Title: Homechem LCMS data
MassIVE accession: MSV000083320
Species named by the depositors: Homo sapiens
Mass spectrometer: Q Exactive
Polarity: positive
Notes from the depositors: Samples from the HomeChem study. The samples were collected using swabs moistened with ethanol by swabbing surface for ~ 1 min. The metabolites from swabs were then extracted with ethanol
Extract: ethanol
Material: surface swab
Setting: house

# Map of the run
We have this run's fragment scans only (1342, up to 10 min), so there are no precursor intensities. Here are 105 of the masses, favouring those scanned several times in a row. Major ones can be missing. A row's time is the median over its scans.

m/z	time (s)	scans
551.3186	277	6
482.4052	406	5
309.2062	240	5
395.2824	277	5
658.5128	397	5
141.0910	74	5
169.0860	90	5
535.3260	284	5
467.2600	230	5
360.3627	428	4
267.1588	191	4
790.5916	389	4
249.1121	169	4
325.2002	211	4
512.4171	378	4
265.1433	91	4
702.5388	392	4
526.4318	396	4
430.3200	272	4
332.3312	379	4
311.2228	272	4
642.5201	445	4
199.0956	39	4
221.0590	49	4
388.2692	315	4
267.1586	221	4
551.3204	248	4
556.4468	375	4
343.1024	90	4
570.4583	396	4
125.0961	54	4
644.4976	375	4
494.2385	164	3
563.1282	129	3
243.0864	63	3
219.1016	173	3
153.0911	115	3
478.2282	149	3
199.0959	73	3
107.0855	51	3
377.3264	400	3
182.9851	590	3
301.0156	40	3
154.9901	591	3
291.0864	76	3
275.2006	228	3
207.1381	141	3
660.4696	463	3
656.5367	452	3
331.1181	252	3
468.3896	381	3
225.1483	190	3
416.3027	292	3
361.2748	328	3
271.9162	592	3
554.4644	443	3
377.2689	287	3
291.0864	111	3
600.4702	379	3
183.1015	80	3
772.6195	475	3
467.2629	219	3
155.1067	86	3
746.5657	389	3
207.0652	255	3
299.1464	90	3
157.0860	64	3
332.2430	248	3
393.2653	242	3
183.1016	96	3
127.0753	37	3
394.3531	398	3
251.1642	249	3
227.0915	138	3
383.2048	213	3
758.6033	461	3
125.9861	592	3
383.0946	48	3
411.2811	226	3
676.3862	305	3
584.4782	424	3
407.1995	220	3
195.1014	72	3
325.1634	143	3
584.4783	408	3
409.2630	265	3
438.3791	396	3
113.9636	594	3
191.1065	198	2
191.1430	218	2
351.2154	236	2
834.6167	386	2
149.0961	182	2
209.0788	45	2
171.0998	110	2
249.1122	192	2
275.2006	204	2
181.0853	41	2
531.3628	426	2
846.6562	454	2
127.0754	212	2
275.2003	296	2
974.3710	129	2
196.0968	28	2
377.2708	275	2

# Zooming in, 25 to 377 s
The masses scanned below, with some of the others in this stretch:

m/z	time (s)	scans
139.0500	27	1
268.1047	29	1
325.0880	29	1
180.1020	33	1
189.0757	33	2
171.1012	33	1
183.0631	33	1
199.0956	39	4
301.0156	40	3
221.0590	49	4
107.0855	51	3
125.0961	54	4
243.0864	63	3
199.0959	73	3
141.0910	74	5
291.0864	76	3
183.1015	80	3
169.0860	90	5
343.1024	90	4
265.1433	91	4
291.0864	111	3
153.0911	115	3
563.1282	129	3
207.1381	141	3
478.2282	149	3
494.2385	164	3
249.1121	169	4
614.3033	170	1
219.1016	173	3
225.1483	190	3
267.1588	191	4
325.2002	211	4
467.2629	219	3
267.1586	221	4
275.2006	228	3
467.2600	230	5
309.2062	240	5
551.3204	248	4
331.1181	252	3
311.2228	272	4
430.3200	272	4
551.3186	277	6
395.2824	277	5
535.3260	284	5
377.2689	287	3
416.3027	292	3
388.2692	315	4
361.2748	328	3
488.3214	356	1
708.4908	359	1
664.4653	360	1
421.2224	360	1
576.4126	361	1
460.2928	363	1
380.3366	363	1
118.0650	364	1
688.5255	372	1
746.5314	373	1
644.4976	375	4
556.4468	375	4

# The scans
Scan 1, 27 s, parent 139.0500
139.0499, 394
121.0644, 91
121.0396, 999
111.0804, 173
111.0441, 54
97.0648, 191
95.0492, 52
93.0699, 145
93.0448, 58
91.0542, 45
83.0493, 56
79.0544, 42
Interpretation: [M+H]+ of C6H6N2O2; best candidate, uncertain: Urocanic acid, O=C(O)C=Cc1cnc[nH]1. (p = 0.65).
Candidates for C6H6N2O2 [M+H]+, with the chance of each: Urocanic acid, O=C(O)C=Cc1cnc[nH]1 0.65; something else 0.35
Peaks: 139.0499 C6H7N2O2+ precursor; 121.0396 C6H5N2O+; 93.0448 C5H5N2+; 83.0493 C5H7O+

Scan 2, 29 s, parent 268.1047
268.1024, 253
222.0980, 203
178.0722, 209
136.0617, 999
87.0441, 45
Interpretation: [M+H]+ of C10H13N5O4; best candidate, uncertain: Adenosine, Nc1ncnc2c1ncn2C1OC(CO)C(O)C1O. (p = 0.68). Class: Imidazopyrimidines.
Candidates for C10H13N5O4 [M+H]+, with the chance of each: Adenosine, Nc1ncnc2c1ncn2C1OC(CO)C(O)C1O 0.68; something else 0.32
Peaks: 268.1024 C10H14N5O4+ precursor; 222.0980 C9H12N5O2+; 178.0722 C7H8N5O+; 136.0617 C5H6N5+; 87.0441 C4H7O2+

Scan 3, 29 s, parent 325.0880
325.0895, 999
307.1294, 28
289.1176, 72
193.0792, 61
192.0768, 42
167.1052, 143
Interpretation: Best ion formula, uncertain: C10H10N10NaO2+. This ion alone may not settle the call.

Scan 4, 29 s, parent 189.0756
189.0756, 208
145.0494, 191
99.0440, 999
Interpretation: Best ion formula, uncertain: C8H13O5+. (p = 0.76).
Peaks: 189.0756 C8H13O5+ precursor; 145.0494 C6H9O4+; 99.0440 C5H7O2+

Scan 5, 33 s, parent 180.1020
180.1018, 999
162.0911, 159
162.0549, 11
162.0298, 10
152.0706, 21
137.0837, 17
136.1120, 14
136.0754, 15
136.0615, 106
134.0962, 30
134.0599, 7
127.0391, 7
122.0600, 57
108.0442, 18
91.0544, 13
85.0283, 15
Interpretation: Ion C10H14NO2+, likely [M+H]+ of C10H13NO2; structure open. (p = 0.75).
Candidates for C10H13NO2 [M+H]+, with the chance of each: Maltoxazine, O=C1CCC2=C1N1CCCC1OC2 0.06; CC(O)=C1CC(=O)C2=C1CCCN2 0.04; something else 0.90
Peaks: 180.1018 C10H14NO2+ precursor; 162.0911 C10H12NO+; 152.0706 C8H10NO2+; 137.0837 C8H11NO+•; 136.1120 C9H14N+; 136.0754 C8H10NO+; 134.0962 C9H12N+; 134.0599 C8H8NO+; 122.0600 C7H8NO+; 108.0442 C6H6NO+; 91.0544 C7H7+; 85.0283 C4H5O2+

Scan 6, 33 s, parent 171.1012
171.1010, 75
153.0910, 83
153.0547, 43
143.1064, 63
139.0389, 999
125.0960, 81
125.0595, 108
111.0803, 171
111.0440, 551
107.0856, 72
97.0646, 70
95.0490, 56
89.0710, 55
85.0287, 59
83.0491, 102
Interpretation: Ion C9H15O3+, likely [M+H]+ of C9H14O3; structure open.

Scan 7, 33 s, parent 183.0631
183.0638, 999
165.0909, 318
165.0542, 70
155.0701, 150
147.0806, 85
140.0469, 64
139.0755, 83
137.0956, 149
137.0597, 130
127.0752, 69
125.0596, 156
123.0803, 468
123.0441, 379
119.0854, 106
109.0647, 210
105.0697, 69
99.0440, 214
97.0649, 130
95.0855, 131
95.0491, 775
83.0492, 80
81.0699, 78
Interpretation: Low-mass fragments fit 155.0701 C8H11O3+, 127.0752 C7H11O2+, 125.0596 C7H9O2+, 123.0803 C8H11O+, 109.0647 C7H9O+, 105.0697 C8H9+, 99.0440 C5H7O2+, 97.0649 C6H9O+, 83.0492 C5H7O+, 81.0699 C6H9+.

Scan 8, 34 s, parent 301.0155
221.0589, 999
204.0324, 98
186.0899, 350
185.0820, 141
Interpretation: Mass differences fit SO3 to 221.0589. Ranked ion formulas (unconfirmed): C10H10ClN4O3S+ 0.44.

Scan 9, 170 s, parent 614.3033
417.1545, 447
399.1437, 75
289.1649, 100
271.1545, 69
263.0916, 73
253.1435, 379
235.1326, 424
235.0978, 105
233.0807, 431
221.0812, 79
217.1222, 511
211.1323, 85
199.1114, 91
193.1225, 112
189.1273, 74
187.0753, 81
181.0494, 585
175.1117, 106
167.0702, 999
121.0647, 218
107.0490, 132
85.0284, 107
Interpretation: Tentatively CC(CC=CCC(C)C(CC(=O)O)OC1OC(COC2OC(C)C(O)C(O)C2O)C(O)C(O)C1O)C(O)CC(=O)O or a related isomer (C26H44O15, [M+NH4]+). (p = 0.51).
Candidates for C26H44O15 [M+NH4]+, with the chance of each: CC(CC=CCC(C)C(CC(=O)O)OC1OC(COC2OC(C)C(O)C(O)C2O)C(O)C(O)C1O)C(O)CC(=O)O 0.12; something else 0.88
Peaks: 289.1649 C14H25O6+; 271.1545 C14H23O5+; 263.0916 C14H15O5+; 253.1435 C14H21O4+; 235.1326 C14H19O3+; 233.0807 C13H13O4+; 221.0812 C12H13O4+; 217.1222 C14H17O2+; 211.1323 C12H19O3+; 199.1114 C14H15O+; 193.1225 C12H17O2+; 189.1273 C13H17O+; 187.0753 C12H11O2+; 181.0494 C9H9O4+; 175.1117 C12H15O+; 167.0702 C9H11O3+; 121.0647 C8H9O+; 107.0490 C7H7O+; 85.0284 C4H5O2+

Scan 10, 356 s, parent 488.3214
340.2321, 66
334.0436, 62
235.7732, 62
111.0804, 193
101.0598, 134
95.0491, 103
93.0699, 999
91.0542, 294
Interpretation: Best ion formula, uncertain: C25H46NO8+. This ion alone may not settle the call. (p = 0.72).
Peaks: 340.2321 C15H34NO7+; 111.0804 C7H11O+; 101.0598 C5H9O2+; 95.0491 C6H7O+; 93.0699 C7H9+; 91.0542 C7H7+

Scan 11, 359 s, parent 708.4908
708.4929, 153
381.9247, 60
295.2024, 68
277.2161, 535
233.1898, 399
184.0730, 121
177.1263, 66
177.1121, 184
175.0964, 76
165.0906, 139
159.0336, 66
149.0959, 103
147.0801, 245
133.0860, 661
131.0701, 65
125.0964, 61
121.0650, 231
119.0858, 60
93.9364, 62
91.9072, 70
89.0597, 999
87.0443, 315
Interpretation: [M+NH4]+ of C36H66O12; best candidate, uncertain: Octoxynol-11, CC(C)(C)CC(C)(C)c1ccc(OCCOCCOCCOCCOCCOCCOCCOCCOCCOCCOCCO)cc1. (p = 0.56).
Candidates for C36H66O12 [M+NH4]+, with the chance of each: Octoxynol-11, CC(C)(C)CC(C)(C)c1ccc(OCCOCCOCCOCCOCCOCCOCCOCCOCCOCCOCCO)cc1 0.56; CCCCCCCCc1ccc(OCCOCCOCCOCCOCCOCCOCCOCCOCCOCCOCCO)cc1 0.08; something else 0.36
Peaks: 708.4929 C36H70NO12+ precursor; 277.2161 C18H29O2+; 233.1898 C16H25O+; 177.1121 C8H17O4+; 175.0964 C8H15O4+; 165.0906 C10H13O2+; 149.0959 C10H13O+; 147.0801 C10H11O+; 133.0860 C6H13O3+; 131.0701 C6H11O3+; 125.0964 C8H13O+; 121.0650 C8H9O+; 119.0858 C9H11+; 89.0597 C4H9O2+; 87.0443 C4H7O2+

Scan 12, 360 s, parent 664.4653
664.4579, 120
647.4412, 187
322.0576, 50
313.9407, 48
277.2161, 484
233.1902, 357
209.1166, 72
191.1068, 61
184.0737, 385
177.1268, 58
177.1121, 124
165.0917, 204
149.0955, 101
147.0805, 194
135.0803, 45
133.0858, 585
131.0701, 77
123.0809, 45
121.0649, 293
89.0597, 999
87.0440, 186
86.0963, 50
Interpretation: Low-mass fragments fit 133.0858 C6H13O3+, 131.0701 C6H11O3+, 121.0649 C8H9O+, 89.0597 C4H9O2+, 87.0440 C4H7O2+. Often a marker: 133.0858 (polyethylene glycol unit), 89.0597 (polyethylene glycol unit); isomers are possible. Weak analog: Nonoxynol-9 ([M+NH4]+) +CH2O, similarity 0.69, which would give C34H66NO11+.

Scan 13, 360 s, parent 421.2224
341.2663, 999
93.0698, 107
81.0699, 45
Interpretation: Ion C18H38NaO7S+, likely [M+Na]+ of C18H38O7S; structure open. (p = 0.72). Class: Organic sulfuric acids and derivatives.
Candidates for C18H38O7S [M+Na]+, with the chance of each: 2-[2-(2-dodecoxyethoxy)ethoxy]ethyl hydrogen sulfate, CCCCCCCCCCCCOCCOCCOCCOS(=O)(=O)O 0.49; something else 0.51
Peaks: 341.2663 C18H38NaO4+; 93.0698 C7H9+; 81.0699 C6H9+

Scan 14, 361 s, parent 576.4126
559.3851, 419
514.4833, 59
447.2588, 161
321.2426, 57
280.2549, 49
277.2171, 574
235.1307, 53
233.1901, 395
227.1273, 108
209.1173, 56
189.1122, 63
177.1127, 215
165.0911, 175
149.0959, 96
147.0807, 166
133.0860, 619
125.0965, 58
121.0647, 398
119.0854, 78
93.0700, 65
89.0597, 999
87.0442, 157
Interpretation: [M+NH4]+ of C30H54O9; best candidate, uncertain: Anapoe-X-114, CC(C)(C)CC(C)(C)c1ccc(OCCOCCOCCOCCOCCOCCOCCOCCO)cc1. (p = 0.52).
Candidates for C30H54O9 [M+NH4]+, with the chance of each: Anapoe-X-114, CC(C)(C)CC(C)(C)c1ccc(OCCOCCOCCOCCOCCOCCOCCOCCO)cc1 0.52; CCCCCCCCc1ccc(OCCOCCOCCOCCOCCOCCOCCOCCO)cc1 0.11; something else 0.37
Peaks: 559.3851 C30H55O9+; 447.2588 C22H39O9+; 277.2171 C18H29O2+; 233.1901 C16H25O+; 227.1273 C12H19O4+; 209.1173 C12H17O3+; 189.1122 C9H17O4+; 177.1127 C8H17O4+; 165.0911 C10H13O2+; 149.0959 C10H13O+; 147.0807 C10H11O+; 133.0860 C6H13O3+; 125.0965 C8H13O+; 121.0647 C8H9O+; 119.0854 C9H11+; 93.0700 C7H9+; 89.0597 C4H9O2+; 87.0442 C4H7O2+

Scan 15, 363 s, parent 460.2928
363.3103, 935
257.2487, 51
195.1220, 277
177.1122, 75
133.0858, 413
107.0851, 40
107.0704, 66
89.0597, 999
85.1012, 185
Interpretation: Likely CCCCCCCCCCCCOCCOCCOCCOCCOS(=O)(=O)O or a close isomer (C20H42O8S, [M+NH4]+). (p = 0.75). Class: Organic sulfuric acids and derivatives.
Peaks: 363.3103 C20H43O5+; 195.1220 C8H19O5+; 177.1122 C8H17O4+; 133.0858 C6H13O3+; 107.0851 C8H11+; 107.0704 C4H11O3+; 89.0597 C4H9O2+; 85.1012 C6H13+

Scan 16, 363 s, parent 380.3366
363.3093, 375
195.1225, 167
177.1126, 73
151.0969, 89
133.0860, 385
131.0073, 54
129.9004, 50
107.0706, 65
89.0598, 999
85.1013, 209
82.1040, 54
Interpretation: Likely 3,6,9,12-Tetraoxatetracosan-1-ol, CCCCCCCCCCCCOCCOCCOCCOCCO or a close isomer (C20H42O5, [M+NH4]+). (p = 0.82). Class: Organooxygen compounds.
Peaks: 363.3093 C20H43O5+; 195.1225 C8H19O5+; 151.0969 C6H15O4+; 107.0706 C4H11O3+; 85.1013 C6H13+

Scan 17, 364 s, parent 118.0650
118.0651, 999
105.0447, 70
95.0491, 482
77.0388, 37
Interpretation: Best ion formula, uncertain: C8H8N+.

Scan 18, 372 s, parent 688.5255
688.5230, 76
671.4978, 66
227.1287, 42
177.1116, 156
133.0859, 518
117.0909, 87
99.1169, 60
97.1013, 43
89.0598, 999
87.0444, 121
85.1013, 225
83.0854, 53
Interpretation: Low-mass fragments fit 133.0859 C6H13O3+, 117.0909 C6H13O2+, 99.1169 C7H15+, 89.0598 C4H9O2+, 87.0444 C4H7O2+, 85.1013 C6H13+, 83.0854 C6H11+. Often a marker: 133.0859 (polyethylene glycol unit), 89.0598 (polyethylene glycol unit); isomers are possible.

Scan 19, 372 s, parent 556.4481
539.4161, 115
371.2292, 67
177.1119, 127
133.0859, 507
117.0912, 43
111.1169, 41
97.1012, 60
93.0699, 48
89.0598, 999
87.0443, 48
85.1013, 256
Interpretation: Low-mass fragments fit 133.0859 C6H13O3+, 97.1012 C7H13+, 89.0598 C4H9O2+, 85.1013 C6H13+. Often a marker: 133.0859 (polyethylene glycol unit), 89.0598 (polyethylene glycol unit); isomers are possible.

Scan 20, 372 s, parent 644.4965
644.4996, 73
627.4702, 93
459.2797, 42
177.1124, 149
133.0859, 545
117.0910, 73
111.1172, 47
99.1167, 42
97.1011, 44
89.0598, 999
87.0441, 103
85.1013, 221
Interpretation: Tentatively CCCCCCCCCCCCOCCOCCOCCOCCOCCOCCOCCOCCOCCOCCO or a related isomer (C32H66O11, [M+NH4]+). (p = 0.67). Class: Organooxygen compounds.
Peaks: 644.4996 C32H70NO11+ precursor; 459.2797 C20H43O11+; 177.1124 C8H17O4+; 133.0859 C6H13O3+; 117.0910 C6H13O2+; 111.1172 C8H15+; 99.1167 C7H15+; 97.1011 C7H13+; 89.0598 C4H9O2+; 87.0441 C4H7O2+; 85.1013 C6H13+

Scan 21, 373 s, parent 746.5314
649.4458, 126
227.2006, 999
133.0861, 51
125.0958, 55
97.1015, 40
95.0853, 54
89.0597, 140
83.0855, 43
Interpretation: Low-mass fragments fit 133.0861 C6H13O3+, 125.0958 C8H13O+, 95.0853 C7H11+, 89.0597 C4H9O2+. Ranked ion formulas (unconfirmed): C40H77NO9P+ 0.48; C42H72N3O8+ 0.14.

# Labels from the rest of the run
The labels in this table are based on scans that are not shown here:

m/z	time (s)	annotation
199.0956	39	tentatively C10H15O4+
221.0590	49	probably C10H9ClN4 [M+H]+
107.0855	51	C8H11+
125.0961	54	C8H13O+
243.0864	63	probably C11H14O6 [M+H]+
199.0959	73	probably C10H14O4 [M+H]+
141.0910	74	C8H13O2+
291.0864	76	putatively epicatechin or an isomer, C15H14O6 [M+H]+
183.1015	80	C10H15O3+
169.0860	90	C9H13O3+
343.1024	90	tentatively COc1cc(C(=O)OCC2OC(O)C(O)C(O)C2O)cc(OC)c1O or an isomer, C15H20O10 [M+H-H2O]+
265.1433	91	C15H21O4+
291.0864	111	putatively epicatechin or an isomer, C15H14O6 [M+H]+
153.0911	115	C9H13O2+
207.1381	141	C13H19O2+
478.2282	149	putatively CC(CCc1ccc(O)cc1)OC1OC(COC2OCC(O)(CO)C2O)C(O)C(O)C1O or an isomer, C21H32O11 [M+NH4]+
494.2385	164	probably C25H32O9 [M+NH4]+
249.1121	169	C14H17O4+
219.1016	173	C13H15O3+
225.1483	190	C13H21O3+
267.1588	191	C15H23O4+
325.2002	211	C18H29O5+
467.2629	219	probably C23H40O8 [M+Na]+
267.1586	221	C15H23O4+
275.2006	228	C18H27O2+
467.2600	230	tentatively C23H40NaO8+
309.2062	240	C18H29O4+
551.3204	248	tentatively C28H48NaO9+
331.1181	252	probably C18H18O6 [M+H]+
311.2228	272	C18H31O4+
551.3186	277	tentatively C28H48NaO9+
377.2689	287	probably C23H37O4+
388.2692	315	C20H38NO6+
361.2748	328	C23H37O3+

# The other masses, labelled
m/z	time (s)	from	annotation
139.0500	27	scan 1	tentatively Urocanic acid, C6H6N2O2 [M+H]+
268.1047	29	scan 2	tentatively Adenosine, C10H13N5O4 [M+H]+
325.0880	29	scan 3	tentatively C10H10N10NaO2+
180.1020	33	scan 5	probably C10H13NO2 [M+H]+
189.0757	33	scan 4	tentatively C8H13O5+
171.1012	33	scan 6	probably C9H14O3 [M+H]+
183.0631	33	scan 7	unknown
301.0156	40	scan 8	unknown
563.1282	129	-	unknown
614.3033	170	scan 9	tentatively CC(CC=CCC(C)C(CC(=O)O)OC1OC(COC2OC(C)C(O)C(O)C2O)C(O)C(O)C1O)C(O)CC(=O)O or an isomer, C26H44O15 [M+NH4]+
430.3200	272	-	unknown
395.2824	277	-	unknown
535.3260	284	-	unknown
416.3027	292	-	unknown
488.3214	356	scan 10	tentatively C25H46NO8+
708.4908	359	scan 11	tentatively Octoxynol-11, C36H66O12 [M+NH4]+, usually a lab contaminant
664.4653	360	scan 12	unknown
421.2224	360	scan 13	probably C18H38O7S [M+Na]+
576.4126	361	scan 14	tentatively Anapoe-X-114, C30H54O9 [M+NH4]+, usually a lab contaminant
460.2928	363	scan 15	likely CCCCCCCCCCCCOCCOCCOCCOCCOS(=O)(=O)O or an isomer, C20H42O8S [M+NH4]+, usually a lab contaminant
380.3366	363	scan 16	likely 3,6,9,12-Tetraoxatetracosan-1-ol or an isomer, C20H42O5 [M+NH4]+, usually a lab contaminant
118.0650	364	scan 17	tentatively C8H8N+
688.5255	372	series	likely an ethoxylated polymer, one of a series with steps of C2H4O
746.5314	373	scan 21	unknown
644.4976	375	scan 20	tentatively CCCCCCCCCCCCOCCOCCOCCOCCOCCOCCOCCOCCOCCOCCO or an isomer, C32H66O11 [M+NH4]+, usually a lab contaminant
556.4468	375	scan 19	unknown